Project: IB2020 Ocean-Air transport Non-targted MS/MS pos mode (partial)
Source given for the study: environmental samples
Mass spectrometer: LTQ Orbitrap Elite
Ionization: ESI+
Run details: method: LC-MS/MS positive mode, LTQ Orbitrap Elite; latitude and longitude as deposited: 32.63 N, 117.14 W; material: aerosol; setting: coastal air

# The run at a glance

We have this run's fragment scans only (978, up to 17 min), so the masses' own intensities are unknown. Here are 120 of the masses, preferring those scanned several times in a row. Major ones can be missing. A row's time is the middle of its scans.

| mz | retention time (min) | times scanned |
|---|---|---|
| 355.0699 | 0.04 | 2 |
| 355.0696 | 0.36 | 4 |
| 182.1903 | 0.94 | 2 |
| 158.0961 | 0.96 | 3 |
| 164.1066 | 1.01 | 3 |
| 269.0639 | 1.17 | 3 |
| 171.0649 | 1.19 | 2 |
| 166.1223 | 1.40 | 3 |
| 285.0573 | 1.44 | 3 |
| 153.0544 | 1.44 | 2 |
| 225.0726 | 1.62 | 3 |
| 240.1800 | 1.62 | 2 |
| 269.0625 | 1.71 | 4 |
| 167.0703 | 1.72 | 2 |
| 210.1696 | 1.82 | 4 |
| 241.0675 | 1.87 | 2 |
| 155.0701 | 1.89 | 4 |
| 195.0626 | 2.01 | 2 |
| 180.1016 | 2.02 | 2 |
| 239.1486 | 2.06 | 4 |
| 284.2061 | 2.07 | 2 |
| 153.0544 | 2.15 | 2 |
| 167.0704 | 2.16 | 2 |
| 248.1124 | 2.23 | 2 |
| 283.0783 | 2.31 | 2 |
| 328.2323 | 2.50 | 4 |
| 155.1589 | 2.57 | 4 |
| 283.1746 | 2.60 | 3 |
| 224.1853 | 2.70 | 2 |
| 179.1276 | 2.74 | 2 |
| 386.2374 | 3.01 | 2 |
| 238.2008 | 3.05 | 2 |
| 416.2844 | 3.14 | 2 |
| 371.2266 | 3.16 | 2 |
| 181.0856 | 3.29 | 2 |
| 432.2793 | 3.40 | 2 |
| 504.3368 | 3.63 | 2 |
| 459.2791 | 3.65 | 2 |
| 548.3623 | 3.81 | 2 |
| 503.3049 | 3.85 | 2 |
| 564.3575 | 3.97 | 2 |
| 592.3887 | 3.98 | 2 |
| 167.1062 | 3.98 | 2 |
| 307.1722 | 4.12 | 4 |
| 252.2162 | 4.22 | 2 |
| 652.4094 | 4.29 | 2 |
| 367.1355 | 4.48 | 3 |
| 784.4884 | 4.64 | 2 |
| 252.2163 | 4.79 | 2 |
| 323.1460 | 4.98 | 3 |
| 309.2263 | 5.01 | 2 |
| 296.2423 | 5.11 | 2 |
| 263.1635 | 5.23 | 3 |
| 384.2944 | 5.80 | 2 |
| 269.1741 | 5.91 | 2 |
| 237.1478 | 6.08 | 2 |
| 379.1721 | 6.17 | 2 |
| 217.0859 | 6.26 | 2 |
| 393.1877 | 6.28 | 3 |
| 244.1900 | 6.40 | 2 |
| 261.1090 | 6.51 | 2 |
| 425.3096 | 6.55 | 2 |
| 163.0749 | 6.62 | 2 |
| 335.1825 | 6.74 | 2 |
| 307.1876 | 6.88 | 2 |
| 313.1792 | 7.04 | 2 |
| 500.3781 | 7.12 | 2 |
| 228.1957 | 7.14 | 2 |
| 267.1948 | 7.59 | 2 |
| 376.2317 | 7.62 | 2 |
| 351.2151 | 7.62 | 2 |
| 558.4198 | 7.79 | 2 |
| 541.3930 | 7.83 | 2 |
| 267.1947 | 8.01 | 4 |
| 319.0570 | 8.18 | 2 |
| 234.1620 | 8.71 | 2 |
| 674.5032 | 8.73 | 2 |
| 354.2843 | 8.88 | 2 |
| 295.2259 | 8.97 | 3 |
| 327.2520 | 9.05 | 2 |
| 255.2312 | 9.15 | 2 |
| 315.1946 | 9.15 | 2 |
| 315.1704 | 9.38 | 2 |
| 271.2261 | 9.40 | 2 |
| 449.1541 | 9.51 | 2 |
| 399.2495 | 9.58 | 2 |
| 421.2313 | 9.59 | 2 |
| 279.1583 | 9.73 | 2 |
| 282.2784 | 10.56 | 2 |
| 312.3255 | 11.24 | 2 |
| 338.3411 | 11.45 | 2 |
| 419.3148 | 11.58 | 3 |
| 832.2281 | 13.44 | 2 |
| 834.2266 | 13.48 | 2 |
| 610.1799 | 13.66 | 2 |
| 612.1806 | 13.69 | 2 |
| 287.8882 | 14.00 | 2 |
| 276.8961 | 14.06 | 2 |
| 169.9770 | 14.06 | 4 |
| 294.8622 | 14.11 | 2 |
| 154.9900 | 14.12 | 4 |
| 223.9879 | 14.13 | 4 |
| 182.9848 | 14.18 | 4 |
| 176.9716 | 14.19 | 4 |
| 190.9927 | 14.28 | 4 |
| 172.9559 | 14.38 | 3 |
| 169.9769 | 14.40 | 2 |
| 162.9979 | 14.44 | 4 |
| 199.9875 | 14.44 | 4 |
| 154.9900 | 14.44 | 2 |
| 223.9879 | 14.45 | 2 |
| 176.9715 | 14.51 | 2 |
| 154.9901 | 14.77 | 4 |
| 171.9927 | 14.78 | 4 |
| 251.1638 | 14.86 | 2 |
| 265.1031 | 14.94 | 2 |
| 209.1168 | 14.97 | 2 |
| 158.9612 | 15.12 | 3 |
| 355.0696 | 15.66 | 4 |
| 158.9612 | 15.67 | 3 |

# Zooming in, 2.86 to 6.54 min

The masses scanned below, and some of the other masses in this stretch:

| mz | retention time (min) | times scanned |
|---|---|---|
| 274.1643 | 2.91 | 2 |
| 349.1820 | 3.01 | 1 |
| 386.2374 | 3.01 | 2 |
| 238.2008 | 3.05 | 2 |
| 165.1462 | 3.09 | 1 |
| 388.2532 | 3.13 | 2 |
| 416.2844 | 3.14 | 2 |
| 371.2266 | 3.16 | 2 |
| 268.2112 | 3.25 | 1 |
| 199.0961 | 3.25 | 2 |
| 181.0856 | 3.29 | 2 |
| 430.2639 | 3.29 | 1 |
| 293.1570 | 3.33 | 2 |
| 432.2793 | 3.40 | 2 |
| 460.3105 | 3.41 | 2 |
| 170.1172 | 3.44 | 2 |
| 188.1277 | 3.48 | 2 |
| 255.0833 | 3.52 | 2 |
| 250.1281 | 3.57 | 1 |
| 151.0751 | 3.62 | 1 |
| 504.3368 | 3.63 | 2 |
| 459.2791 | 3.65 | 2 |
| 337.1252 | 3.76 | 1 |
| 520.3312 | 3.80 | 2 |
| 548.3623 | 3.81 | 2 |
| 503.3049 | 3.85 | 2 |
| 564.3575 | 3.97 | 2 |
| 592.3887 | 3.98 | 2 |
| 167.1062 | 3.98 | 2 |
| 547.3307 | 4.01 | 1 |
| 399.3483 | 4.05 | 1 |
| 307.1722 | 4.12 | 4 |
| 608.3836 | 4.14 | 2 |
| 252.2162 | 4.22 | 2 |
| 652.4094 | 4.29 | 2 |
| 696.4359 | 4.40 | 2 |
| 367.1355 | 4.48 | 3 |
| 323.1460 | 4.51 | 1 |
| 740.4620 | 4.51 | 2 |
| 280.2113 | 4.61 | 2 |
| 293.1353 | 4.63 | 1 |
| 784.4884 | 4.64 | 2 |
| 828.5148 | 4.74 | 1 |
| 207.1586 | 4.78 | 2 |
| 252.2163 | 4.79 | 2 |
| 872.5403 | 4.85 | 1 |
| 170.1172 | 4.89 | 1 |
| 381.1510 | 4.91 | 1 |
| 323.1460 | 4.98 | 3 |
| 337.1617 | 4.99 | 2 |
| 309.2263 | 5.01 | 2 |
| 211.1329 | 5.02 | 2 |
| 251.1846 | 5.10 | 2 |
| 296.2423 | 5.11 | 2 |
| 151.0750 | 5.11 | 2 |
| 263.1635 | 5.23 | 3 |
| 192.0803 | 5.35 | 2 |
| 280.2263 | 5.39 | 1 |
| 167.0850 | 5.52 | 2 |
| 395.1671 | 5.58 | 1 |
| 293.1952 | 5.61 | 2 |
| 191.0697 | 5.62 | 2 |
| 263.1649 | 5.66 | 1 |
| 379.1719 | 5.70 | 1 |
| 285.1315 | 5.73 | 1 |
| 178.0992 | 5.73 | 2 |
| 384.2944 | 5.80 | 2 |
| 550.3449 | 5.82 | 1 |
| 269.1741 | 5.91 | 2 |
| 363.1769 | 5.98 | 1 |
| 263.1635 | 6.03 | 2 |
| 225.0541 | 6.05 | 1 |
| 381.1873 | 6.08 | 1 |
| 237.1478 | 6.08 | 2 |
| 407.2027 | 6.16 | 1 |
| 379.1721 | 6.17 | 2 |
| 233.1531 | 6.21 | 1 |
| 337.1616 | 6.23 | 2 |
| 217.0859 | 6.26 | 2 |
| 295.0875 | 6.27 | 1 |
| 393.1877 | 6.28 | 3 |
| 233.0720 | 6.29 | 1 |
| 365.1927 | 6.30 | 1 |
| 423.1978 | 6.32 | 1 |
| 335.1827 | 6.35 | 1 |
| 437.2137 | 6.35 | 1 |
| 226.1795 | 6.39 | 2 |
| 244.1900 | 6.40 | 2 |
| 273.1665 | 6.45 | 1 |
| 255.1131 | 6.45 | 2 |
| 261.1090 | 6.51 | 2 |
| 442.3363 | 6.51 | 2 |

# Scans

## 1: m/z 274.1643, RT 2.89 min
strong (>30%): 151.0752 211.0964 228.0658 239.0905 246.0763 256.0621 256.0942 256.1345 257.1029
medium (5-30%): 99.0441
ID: Fragments with one fitting formula: 99.0441 C5H7O2+. Formula: undetermined. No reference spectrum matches.

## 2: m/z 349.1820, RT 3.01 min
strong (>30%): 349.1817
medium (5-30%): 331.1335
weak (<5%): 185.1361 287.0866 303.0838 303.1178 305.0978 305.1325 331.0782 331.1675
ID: Ion formula C14H30NaO8+; adduct and structure open. This ion alone may not settle the call.

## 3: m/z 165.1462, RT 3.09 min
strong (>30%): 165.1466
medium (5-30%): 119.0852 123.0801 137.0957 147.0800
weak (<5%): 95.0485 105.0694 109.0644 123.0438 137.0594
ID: Tentative composition C11H18N+. What was isolated is the M+1 isotope of that ion.

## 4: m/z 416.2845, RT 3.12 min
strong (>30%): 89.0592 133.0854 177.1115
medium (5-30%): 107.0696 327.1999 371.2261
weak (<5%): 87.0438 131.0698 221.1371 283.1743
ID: Ion C18H42NO9+, likely [M+NH4]+ of C18H38O9; structure open. Likely class: Organooxygen compounds.
Annotated peaks: 371.2261 C16H35O9+ (loss of C2H7N); 327.1999 C14H31O8+ (loss of C4H11NO); 283.1743 C12H27O7+ (loss of C6H15NO2); 177.1115 C8H17O4+; 133.0854 C6H13O3+; 107.0696 C4H11O3+; 89.0592 C4H9O2+
Possible structures for C18H38O9 [M+NH4]+ (probability): 41% 3,6,9,12,15,18,21,24-octaoxahexacosan-1-ol, CCOCCOCCOCCOCCOCCOCCOCCOCCO; 59% something else

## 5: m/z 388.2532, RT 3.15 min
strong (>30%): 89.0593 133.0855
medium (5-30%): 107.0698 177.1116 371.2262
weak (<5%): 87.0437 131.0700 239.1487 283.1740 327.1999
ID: [M+NH4]+ of C16H34O9, probably Octaethylene glycol, OCCOCCOCCOCCOCCOCCOCCOCCO. Likely class: Organooxygen compounds.
Annotated peaks: 371.2262 C16H35O9+ (loss of NH3); 327.1999 C14H31O8+ (loss of C2H7NO); 177.1116 C8H17O4+; 133.0855 C6H13O3+; 107.0698 C4H11O3+; 89.0593 C4H9O2+
Possible structures for C16H34O9 [M+NH4]+ (probability): 89% Octaethylene glycol, OCCOCCOCCOCCOCCOCCOCCOCCO; 11% something else

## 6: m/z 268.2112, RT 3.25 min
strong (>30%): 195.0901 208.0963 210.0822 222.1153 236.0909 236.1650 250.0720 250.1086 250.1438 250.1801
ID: Tentative composition C12H30NO5+. This scan alone may not settle the call.

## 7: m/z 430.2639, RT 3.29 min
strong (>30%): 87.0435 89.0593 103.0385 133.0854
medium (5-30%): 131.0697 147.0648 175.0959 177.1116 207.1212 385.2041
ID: Tentatively CCOC(=O)COCCOCCOCCOCCOCCOCCOCCO (C18H36O10, [M+NH4]+).
Annotated peaks: 385.2041 C16H33O10+ (loss of C2H7N); 207.1212 C9H19O5+; 177.1116 C8H17O4+; 175.0959 C8H15O4+; 147.0648 C6H11O4+; 133.0854 C6H13O3+; 131.0697 C6H11O3+; 103.0385 C4H7O3+; 89.0593 C4H9O2+; 87.0435 C4H7O2+
Possible structures for C18H36O10 [M+NH4]+ (probability): 69% CCOC(=O)COCCOCCOCCOCCOCCOCCOCCO; 5% COC(=O)CCOCCOCCOCCOCCOCCOCCOCCO; 26% something else

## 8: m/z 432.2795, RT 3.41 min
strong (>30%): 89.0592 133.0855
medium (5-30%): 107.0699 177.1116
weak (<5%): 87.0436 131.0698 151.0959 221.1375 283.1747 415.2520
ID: [M+NH4]+ of C18H38O10, probably Nonaethylene glycol, OCCOCCOCCOCCOCCOCCOCCOCCOCCO. Likely class: Organooxygen compounds.
Annotated peaks: 415.2520 C18H39O10+ (loss of NH3); 177.1116 C8H17O4+; 133.0855 C6H13O3+; 107.0699 C4H11O3+; 89.0592 C4H9O2+; 87.0436 C4H7O2+
Possible structures for C18H38O10 [M+NH4]+ (probability): 88% Nonaethylene glycol, OCCOCCOCCOCCOCCOCCOCCOCCOCCO; 12% something else

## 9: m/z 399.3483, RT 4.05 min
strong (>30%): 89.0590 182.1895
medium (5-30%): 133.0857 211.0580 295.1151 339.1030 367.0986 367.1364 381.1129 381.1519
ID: Fragments with one fitting formula: 133.0857 C6H13O3+, 89.0590 C4H9O2+. Commonly read as 133.0857 (polyethylene glycol unit), 89.0590 (polyethylene glycol unit), though other structures fit. Formula: undetermined. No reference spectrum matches.

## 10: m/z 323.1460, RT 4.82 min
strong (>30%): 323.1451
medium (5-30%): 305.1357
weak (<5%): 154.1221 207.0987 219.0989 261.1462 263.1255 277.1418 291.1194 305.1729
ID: Tentative composition C15H24NaO6+. This scan alone may not settle the call.
Annotated peaks: 323.1451 C15H24NaO6+ precursor; 305.1357 C15H22NaO5+ (loss of H2O); 291.1194 C14H20NaO5+ (loss of CH4O); 219.0989 C11H16NaO3+ (loss of C4H8O3); 207.0987 C10H16NaO3+ (loss of C5H8O3)

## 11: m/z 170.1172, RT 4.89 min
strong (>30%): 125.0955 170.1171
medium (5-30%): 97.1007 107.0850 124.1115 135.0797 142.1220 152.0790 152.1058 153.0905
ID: Ion formula C9H16NO2+; adduct and structure open. This scan alone may not settle the call.
Annotated peaks: 170.1171 C9H16NO2+ precursor; 153.0905 C9H13O2+ (loss of NH3); 152.1058 C9H14NO+ (loss of H2O); 142.1220 C8H16NO+ (loss of CO); 135.0797 C9H11O+ (loss of H2O + NH3); 125.0955 C8H13O+ (loss of CH3NO); 124.1115 C8H14N+ (loss of CH2O2); 107.0850 C8H11+ (loss of CH5NO2); 97.1007 C7H13+ (loss of C2H3NO2)

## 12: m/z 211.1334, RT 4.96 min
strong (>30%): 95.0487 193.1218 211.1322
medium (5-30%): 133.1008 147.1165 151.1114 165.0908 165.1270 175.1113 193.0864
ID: Precursor loses H2O to 193.1218, CH2O2 to 165.1270, C2H4O2 to 151.1114, CH2O2 + H2O to 147.1165. Fragments with one fitting formula: 165.1270 C11H17O+, 165.0908 C10H13O2+, 151.1114 C10H15O+, 147.1165 C11H15+, 133.1008 C10H13+, 95.0487 C6H7O+. Formula: undetermined. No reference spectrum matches.

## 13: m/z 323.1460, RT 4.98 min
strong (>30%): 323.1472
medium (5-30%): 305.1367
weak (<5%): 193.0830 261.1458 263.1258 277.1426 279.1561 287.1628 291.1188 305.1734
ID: Tentative composition C15H24NaO6+. This scan alone may not settle the call.
Annotated peaks: 323.1472 C15H24NaO6+ precursor; 291.1188 C14H20NaO5+ (loss of CH4O); 279.1561 C14H24NaO4+ (loss of CO2); 263.1258 C15H19O4+; 261.1458 C14H22NaO3+ (loss of CH2O3); 193.0830 C9H14NaO3+ (loss of C6H10O3)

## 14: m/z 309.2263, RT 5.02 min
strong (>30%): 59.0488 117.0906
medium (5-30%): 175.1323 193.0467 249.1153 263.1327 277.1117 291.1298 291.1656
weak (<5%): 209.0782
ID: Ion C15H33O6+, likely [M+H]+ of C15H32O6; structure open. This scan alone may not settle the call.
Annotated peaks: 175.1323 C9H19O3+ (loss of C6H14O3); 117.0906 C6H13O2+ (loss of C9H20O4); 59.0488 C3H7O+

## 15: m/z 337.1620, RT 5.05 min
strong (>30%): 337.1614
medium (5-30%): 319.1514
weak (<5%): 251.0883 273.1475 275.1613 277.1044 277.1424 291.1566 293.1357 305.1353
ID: Ion C16H26NaO6+, likely [M+Na]+ of C16H26O6; structure open. This scan alone may not settle the call.
Annotated peaks: 337.1614 C16H26NaO6+ precursor; 319.1514 C16H24NaO5+ (loss of H2O); 305.1353 C15H22NaO5+ (loss of CH4O); 293.1357 C14H22NaO5+ (loss of C2H4O); 277.1424 C16H21O4+; 277.1044 C13H18NaO5+ (loss of C3H8O); 275.1613 C15H24NaO3+ (loss of CH2O3); 251.0883 C11H16NaO5+ (loss of C5H10O)

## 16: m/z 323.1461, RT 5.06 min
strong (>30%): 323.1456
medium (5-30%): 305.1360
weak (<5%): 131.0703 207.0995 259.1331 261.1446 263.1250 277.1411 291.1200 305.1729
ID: Tentative composition C15H24NaO6+. This scan alone may not settle the call.
Annotated peaks: 323.1456 C15H24NaO6+ precursor; 291.1200 C14H20NaO5+ (loss of CH4O); 263.1250 C13H20NaO4+ (loss of C2H4O2); 261.1446 C14H22NaO3+ (loss of CH2O3); 131.0703 C6H11O3+ (loss of C9H13NaO3)

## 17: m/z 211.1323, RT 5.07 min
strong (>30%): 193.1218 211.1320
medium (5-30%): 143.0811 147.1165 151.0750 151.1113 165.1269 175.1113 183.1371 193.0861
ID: Precursor loses H2O to 193.1218, CO to 183.1371, CH2O2 to 165.1269, C2H4O2 to 151.1113. Fragments with one fitting formula: 165.1269 C11H17O+, 151.1113 C10H15O+, 151.0750 C9H11O2+, 147.1165 C11H15+, 143.0811 C6H11N2O2+. Formula: undetermined. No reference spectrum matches.

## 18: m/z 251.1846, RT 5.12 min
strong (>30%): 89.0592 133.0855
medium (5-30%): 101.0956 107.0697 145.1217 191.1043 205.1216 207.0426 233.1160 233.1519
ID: Tentatively Tetraethyleneglycol monobutyl ether, CCCCOCCOCCOCCOCCO or a related isomer (C12H26O5, [M+H]+). Likely class: Organooxygen compounds.
Annotated peaks: 145.1217 C8H17O2+ (loss of C4H10O3); 133.0855 C6H13O3+ (loss of C6H14O2); 107.0697 C4H11O3+ (loss of C8H16O2); 101.0956 C6H13O+ (loss of C6H14O4); 89.0592 C4H9O2+ (loss of C8H18O3)
Possible structures for C12H26O5 [M+H]+ (probability): 35% Tetraethyleneglycol monobutyl ether, CCCCOCCOCCOCCOCCO; 65% something else

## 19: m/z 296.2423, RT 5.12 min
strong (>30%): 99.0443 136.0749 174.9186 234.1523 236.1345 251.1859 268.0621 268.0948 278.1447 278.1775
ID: Ion formula C14H34NO5+; adduct and structure open. This scan alone may not settle the call.

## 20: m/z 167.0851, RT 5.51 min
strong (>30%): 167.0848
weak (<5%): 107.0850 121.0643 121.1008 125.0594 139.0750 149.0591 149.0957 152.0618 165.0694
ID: Tentative composition C13H11+. Possibly formed in the source.

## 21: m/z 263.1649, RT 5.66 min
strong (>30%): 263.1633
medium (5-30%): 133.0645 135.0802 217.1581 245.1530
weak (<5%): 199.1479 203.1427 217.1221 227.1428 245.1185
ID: Precursor loses H2O to 245.1530, 2 H2O to 227.1428, CH2O2 to 217.1581, C2H4O2 to 203.1427. Fragments with one fitting formula: 135.0802 C9H11O+. Formula: undetermined. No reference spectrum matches.

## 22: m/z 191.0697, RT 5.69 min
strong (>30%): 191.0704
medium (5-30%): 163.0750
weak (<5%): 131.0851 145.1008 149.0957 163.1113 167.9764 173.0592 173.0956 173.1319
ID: Tentative composition C11H11O3+.

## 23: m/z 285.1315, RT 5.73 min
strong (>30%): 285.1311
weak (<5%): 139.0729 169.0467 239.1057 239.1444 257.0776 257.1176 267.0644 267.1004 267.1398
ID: Precursor loses C6H10O4 to 139.0729. Formula: undetermined. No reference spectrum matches.

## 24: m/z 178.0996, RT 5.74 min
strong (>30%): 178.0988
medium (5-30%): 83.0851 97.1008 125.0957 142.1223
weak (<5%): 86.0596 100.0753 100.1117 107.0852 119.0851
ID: Tentatively 8-chlorooctanamide, NC(=O)CCCCCCCCl (C8H16ClNO, [M+H]+). Likely class: Fatty Acyls.
Annotated peaks: 178.0988 C8H17ClNO+ precursor; 142.1223 C8H16NO+ (loss of HCl); 100.1117 C6H14N+ (loss of C2H3ClO); 100.0753 C5H10NO+ (loss of C3H7Cl); 97.1008 C7H13+ (loss of CH4ClNO); 86.0596 C4H8NO+ (loss of C4H9Cl); 83.0851 C6H11+ (loss of C2H6ClNO)
Possible structures for C8H16ClNO [M+H]+ (probability): 64% 8-chlorooctanamide, NC(=O)CCCCCCCCl; 36% something else

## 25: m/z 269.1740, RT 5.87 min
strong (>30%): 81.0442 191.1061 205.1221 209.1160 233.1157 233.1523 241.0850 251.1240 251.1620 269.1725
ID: Ion C15H25O4+, likely [M+H]+ of C15H24O4; structure open.
Annotated peaks: 269.1725 C15H25O4+ precursor; 233.1523 C15H21O2+ (loss of 2 H2O); 209.1160 C12H17O3+ (loss of C3H8O); 205.1221 C13H17O2+; 191.1061 C12H15O2+

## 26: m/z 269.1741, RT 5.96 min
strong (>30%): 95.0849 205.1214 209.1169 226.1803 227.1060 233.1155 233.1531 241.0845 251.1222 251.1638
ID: Tentatively CC(C)C(=O)C1(C(C)CC(=O)O)CCC(C)C(=O)C1 (C15H24O4, [M+H]+). Likely class: Prenol lipids.
Annotated peaks: 251.1638 C15H23O3+ (loss of H2O); 233.1531 C15H21O2+ (loss of 2 H2O); 209.1169 C12H17O3+ (loss of C3H8O); 205.1214 C13H17O2+; 95.0849 C7H11+ (loss of C8H14O4)
Possible structures for C15H24O4 [M+H]+ (probability): 52% CC(C)C(=O)C1(C(C)CC(=O)O)CCC(C)C(=O)C1; 48% something else

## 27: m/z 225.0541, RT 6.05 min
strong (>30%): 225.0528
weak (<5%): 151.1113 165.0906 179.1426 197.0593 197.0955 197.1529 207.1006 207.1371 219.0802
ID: Tentative composition C14H9O3+. This ion alone may not settle the call.

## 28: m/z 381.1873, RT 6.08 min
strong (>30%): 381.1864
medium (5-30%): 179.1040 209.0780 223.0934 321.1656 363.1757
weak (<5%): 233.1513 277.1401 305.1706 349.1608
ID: Ion C18H30NaO7+, likely [M+Na]+ of C18H30O7; structure open.
Annotated peaks: 381.1864 C18H30NaO7+ precursor; 363.1757 C18H28NaO6+ (loss of H2O); 349.1608 C17H26NaO6+ (loss of CH4O); 321.1656 C16H26NaO5+ (loss of C2H4O2); 305.1706 C16H26NaO4+ (loss of C2H4O3); 277.1401 C14H22NaO4+ (loss of C4H8O3); 233.1513 C13H22NaO2+ (loss of C5H8O5); 223.0934 C10H16NaO4+ (loss of C8H14O3); 209.0780 C9H14NaO4+ (loss of C9H16O3); 179.1040 C9H16NaO2+

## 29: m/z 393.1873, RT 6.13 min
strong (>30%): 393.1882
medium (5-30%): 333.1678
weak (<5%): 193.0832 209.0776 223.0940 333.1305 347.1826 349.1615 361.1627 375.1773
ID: Tentative composition C19H30NaO7+.
Annotated peaks: 393.1882 C19H30NaO7+ precursor; 375.1773 C19H28NaO6+ (loss of H2O); 349.1615 C17H26NaO6+ (loss of C2H4O); 347.1826 C18H28NaO5+ (loss of CH2O2); 333.1678 C19H25O5+; 333.1305 C16H22NaO6+ (loss of C3H8O); 223.0940 C10H16NaO4+ (loss of C9H14O3); 209.0776 C9H14NaO4+ (loss of C10H16O3); 193.0832 C9H14NaO3+

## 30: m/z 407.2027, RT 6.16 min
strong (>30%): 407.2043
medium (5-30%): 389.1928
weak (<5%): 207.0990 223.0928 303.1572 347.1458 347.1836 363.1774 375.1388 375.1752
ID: Ion C20H32NaO7+, likely [M+Na]+ of C20H32O7; structure open.
Annotated peaks: 407.2043 C20H32NaO7+ precursor; 389.1928 C20H30NaO6+ (loss of H2O); 375.1752 C19H28NaO6+ (loss of CH4O); 363.1774 C18H28NaO6+ (loss of C2H4O); 347.1836 C20H27O5+; 347.1458 C17H24NaO6+ (loss of C3H8O); 303.1572 C18H23O4+; 223.0928 C10H16NaO4+ (loss of C10H16O3); 207.0990 C10H16NaO3+

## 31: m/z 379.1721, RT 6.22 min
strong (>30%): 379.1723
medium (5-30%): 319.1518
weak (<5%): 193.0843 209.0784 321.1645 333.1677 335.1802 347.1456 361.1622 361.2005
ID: Tentative composition C18H28NaO7+.
Annotated peaks: 379.1723 C18H28NaO7+ precursor; 347.1456 C17H24NaO6+ (loss of CH4O); 319.1518 C18H23O5+; 209.0784 C9H14NaO4+ (loss of C9H14O3); 193.0843 C11H13O3+ (loss of C7H15NaO4)

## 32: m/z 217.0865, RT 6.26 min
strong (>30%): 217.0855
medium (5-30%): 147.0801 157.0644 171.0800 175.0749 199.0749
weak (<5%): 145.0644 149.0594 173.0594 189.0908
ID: Precursor loses H2O to 199.0749, C2H2O to 175.0749, CH2O2 to 171.0800, C2H4O2 to 157.0644. Formula: undetermined. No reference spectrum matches.

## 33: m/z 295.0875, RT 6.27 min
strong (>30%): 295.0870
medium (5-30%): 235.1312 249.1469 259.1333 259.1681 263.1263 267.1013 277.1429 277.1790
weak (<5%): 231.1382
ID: Formula: undetermined. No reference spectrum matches.

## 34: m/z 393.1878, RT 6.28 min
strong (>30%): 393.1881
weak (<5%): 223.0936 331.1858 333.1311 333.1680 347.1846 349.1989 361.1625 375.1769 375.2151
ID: Tentative composition C19H30NaO7+.
Annotated peaks: 393.1881 C19H30NaO7+ precursor; 375.1769 C19H28NaO6+ (loss of H2O); 333.1680 C19H25O5+; 331.1858 C18H28NaO4+ (loss of CH2O3); 223.0936 C10H16NaO4+ (loss of C9H14O3)

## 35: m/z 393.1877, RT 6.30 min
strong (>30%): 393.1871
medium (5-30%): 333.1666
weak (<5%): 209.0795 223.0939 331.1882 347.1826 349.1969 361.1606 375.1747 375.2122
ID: Tentative composition C19H30NaO7+.
Annotated peaks: 393.1871 C19H30NaO7+ precursor; 361.1606 C18H26NaO6+ (loss of CH4O); 349.1969 C18H30NaO5+ (loss of CO2); 347.1826 C18H28NaO5+ (loss of CH2O2); 333.1666 C17H26NaO5+ (loss of C2H4O2); 223.0939 C10H16NaO4+ (loss of C9H14O3); 209.0795 C11H13O4+ (loss of C8H17NaO3)

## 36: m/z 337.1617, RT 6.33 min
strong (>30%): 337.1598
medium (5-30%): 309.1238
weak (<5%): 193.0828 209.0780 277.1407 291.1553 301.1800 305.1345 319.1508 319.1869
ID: Tentative composition C16H26NaO6+. The call may need more than this one scan.
Annotated peaks: 337.1598 C16H26NaO6+ precursor; 319.1508 C16H24NaO5+ (loss of H2O); 305.1345 C15H22NaO5+ (loss of CH4O); 291.1553 C15H24NaO4+ (loss of CH2O2); 277.1407 C14H22NaO4+ (loss of C2H4O2); 209.0780 C9H14NaO4+ (loss of C7H12O2); 193.0828 C9H14NaO3+ (loss of C7H12O3)

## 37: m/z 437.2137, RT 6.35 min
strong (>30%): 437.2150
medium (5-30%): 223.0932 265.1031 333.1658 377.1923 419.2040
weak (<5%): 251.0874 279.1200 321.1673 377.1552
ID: Ion C21H34NaO8+, likely [M+Na]+ of C21H34O8; structure open.
Annotated peaks: 437.2150 C21H34NaO8+ precursor; 377.1923 C19H30NaO6+ (loss of C2H4O2); 377.1552 C18H26NaO7+ (loss of C3H8O); 333.1658 C17H26NaO5+ (loss of C4H8O3); 279.1200 C13H20NaO5+ (loss of C8H14O3); 265.1031 C12H18NaO5+ (loss of C9H16O3); 251.0874 C11H16NaO5+ (loss of C10H18O3); 223.0932 C10H16NaO4+

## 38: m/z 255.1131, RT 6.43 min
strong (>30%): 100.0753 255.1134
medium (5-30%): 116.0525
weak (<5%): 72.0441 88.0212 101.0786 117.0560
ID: Tentatively diethylcarbamothioyl N,N-diethylcarbamate, CCN(CC)C(=O)OC(=S)N(CC)CC (C10H20N2O2S, [M+Na]+).
Annotated peaks: 255.1134 C10H20N2NaO2S+ precursor; 116.0525 C5H10NS+ (loss of C5H10NNaO2); 100.0753 C5H10NO+ (loss of C5H10NNaOS); 88.0212 C3H6NS+ (loss of C7H14NNaO2); 72.0441 C3H6NO+ (loss of C7H14NNaOS)

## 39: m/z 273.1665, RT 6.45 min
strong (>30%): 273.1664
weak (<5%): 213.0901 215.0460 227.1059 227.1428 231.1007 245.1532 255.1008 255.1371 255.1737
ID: Formula: undetermined. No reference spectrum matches.

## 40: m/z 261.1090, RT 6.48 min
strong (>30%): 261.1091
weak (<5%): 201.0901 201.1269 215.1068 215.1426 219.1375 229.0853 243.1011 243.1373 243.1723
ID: Tentative composition C13H18NaO4+. This scan alone may not settle the call.

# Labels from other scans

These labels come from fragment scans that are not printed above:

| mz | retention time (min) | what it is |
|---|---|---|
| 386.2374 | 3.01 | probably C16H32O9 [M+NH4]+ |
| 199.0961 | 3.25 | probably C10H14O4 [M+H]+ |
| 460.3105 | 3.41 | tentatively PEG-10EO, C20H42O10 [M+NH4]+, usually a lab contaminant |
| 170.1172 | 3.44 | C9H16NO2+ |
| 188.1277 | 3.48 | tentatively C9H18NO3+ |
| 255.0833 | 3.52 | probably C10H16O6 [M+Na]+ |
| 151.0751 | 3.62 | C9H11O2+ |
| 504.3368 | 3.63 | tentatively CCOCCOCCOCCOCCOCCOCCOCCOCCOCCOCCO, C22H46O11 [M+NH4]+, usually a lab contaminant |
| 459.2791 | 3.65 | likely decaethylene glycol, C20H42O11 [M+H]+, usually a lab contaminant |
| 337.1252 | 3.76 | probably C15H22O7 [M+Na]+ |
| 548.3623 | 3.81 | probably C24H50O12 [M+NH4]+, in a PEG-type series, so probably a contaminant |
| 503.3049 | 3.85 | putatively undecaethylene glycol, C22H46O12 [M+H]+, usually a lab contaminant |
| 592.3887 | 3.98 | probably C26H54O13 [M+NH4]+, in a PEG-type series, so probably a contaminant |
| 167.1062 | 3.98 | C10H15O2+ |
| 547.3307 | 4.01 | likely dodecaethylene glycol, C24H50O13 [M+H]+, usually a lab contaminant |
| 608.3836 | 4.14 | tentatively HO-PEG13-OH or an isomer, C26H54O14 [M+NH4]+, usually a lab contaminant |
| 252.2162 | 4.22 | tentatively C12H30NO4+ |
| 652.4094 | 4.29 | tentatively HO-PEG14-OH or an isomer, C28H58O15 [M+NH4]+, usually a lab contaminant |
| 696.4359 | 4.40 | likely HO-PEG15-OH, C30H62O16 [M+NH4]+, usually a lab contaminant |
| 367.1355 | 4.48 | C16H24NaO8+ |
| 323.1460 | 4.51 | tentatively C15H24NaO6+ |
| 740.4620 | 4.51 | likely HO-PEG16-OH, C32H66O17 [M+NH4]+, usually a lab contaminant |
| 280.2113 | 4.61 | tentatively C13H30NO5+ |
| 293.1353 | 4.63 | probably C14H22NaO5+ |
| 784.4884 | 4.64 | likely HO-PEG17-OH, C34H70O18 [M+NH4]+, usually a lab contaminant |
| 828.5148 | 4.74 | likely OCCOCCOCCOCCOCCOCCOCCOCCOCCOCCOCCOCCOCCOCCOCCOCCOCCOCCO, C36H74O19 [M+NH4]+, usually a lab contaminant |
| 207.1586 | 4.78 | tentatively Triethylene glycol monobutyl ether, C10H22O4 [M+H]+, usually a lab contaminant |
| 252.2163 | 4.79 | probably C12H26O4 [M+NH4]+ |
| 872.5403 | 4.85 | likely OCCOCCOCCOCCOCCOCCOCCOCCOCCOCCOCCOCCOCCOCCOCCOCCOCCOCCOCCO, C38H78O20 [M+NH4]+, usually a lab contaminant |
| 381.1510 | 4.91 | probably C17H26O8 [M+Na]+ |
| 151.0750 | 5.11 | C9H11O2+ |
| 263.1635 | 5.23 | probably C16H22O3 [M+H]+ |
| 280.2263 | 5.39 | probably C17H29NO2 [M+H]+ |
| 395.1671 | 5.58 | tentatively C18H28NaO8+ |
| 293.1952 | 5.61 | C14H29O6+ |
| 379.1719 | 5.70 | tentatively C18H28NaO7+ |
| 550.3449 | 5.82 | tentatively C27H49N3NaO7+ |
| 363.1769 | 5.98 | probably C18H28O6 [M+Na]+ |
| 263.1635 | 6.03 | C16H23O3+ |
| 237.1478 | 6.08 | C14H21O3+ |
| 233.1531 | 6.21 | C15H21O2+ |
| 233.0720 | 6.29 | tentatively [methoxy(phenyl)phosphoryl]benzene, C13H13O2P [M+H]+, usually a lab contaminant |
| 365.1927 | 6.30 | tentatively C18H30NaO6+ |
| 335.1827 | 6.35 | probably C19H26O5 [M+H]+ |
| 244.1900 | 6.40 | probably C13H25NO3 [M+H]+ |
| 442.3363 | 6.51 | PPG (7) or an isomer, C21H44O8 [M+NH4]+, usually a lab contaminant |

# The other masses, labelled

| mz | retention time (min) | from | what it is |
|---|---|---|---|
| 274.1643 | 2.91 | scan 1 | unassigned |
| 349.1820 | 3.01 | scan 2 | probably C14H30NaO8+ |
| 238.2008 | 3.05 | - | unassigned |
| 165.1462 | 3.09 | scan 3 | perhaps an isotope peak of C11H18N+ |
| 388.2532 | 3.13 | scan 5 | likely Octaethylene glycol, C16H34O9 [M+NH4]+, usually a lab contaminant |
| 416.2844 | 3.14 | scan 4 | probably C18H38O9 [M+NH4]+, in a PEG-type series, so probably a contaminant |
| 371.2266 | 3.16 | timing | probably [M+H]+ of the molecule that gives 388.2532 (likely Octaethylene glycol), usually a lab contaminant |
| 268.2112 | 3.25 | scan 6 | tentatively C12H30NO5+ |
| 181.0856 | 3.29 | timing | probably [M+H-H2O]+ of the molecule that gives 199.0961 (C10H14O4) |
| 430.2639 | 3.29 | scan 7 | tentatively CCOC(=O)COCCOCCOCCOCCOCCOCCOCCO, C18H36O10 [M+NH4]+, usually a lab contaminant |
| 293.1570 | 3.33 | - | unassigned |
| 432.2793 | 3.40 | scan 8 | likely Nonaethylene glycol, C18H38O10 [M+NH4]+, usually a lab contaminant |
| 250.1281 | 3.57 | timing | probably [M+NH4]+ of the molecule that gives 255.0833 (C10H16O6) |
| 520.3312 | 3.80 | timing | probably [M+NH4]+ of the molecule that gives 503.3049 (putatively undecaethylene glycol), usually a lab contaminant |
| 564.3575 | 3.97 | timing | probably [M+NH4]+ of the molecule that gives 547.3307 (likely dodecaethylene glycol), usually a lab contaminant |
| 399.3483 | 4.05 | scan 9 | unassigned |
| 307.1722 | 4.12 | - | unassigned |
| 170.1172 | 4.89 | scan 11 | probably C9H16NO2+ |
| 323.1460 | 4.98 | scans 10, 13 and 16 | tentatively C15H24NaO6+ |
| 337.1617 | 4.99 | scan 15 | probably C16H26O6 [M+Na]+ |
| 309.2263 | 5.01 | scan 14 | probably C15H32O6 [M+H]+ |
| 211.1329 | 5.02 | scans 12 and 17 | unassigned |
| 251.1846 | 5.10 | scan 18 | tentatively Tetraethyleneglycol monobutyl ether or an isomer, C12H26O5 [M+H]+, usually a lab contaminant |
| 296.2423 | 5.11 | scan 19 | probably C14H34NO5+ |
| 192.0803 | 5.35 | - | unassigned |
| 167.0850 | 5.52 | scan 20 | tentatively C13H11+ |
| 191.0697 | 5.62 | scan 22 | tentatively C11H11O3+ |
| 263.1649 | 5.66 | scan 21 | unassigned |
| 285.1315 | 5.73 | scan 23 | unassigned |
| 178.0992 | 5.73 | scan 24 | tentatively 8-chlorooctanamide, C8H16ClNO [M+H]+ |
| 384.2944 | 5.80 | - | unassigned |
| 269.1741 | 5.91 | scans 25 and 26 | tentatively CC(C)C(=O)C1(C(C)CC(=O)O)CCC(C)C(=O)C1, C15H24O4 [M+H]+ |
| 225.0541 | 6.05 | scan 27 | tentatively C14H9O3+ |
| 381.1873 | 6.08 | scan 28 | probably C18H30O7 [M+Na]+ |
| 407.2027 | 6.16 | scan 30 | probably C20H32O7 [M+Na]+ |
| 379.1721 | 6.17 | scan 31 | tentatively C18H28NaO7+ |
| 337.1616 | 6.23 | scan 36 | tentatively C16H26NaO6+ |
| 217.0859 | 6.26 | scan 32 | unassigned |
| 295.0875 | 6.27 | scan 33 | unassigned |
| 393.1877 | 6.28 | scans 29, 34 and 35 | tentatively C19H30NaO7+ |
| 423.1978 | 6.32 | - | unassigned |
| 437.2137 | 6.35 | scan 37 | probably C21H34O8 [M+Na]+ |
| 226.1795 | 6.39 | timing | probably [M+H-H2O]+ of the molecule that gives 244.1900 (C13H25NO3) |
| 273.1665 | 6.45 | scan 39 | unassigned |
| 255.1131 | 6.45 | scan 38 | tentatively diethylcarbamothioyl N,N-diethylcarbamate, C10H20N2O2S [M+Na]+ |
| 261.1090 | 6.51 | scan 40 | tentatively C13H18NaO4+ |

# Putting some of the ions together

- At 3.13 min, 2 masses probably come from one molecule, likely Octaethylene glycol (C16H34O9), usually a lab contaminant: 388.2532 [M+NH4]+ and 371.2266 [M+H]+.
- At 3.25 min, 2 masses probably come from one molecule, C10H14O4: 199.0961 [M+H]+ and 181.0856 [M+H-H2O]+.
- At 3.52 min, 2 masses probably come from one molecule, C10H16O6: 255.0833 [M+Na]+ and 250.1281 [M+NH4]+.
- At 3.85 min, 2 masses probably come from one molecule, putatively undecaethylene glycol (C22H46O12), usually a lab contaminant: 503.3049 [M+H]+ and 520.3312 [M+NH4]+.
- At 4.01 min, 2 masses probably come from one molecule, likely dodecaethylene glycol (C24H50O13), usually a lab contaminant: 547.3307 [M+H]+ and 564.3575 [M+NH4]+.
- At 6.40 min, 2 masses probably come from one molecule, C13H25NO3: 244.1900 [M+H]+ and 226.1795 [M+H-H2O]+.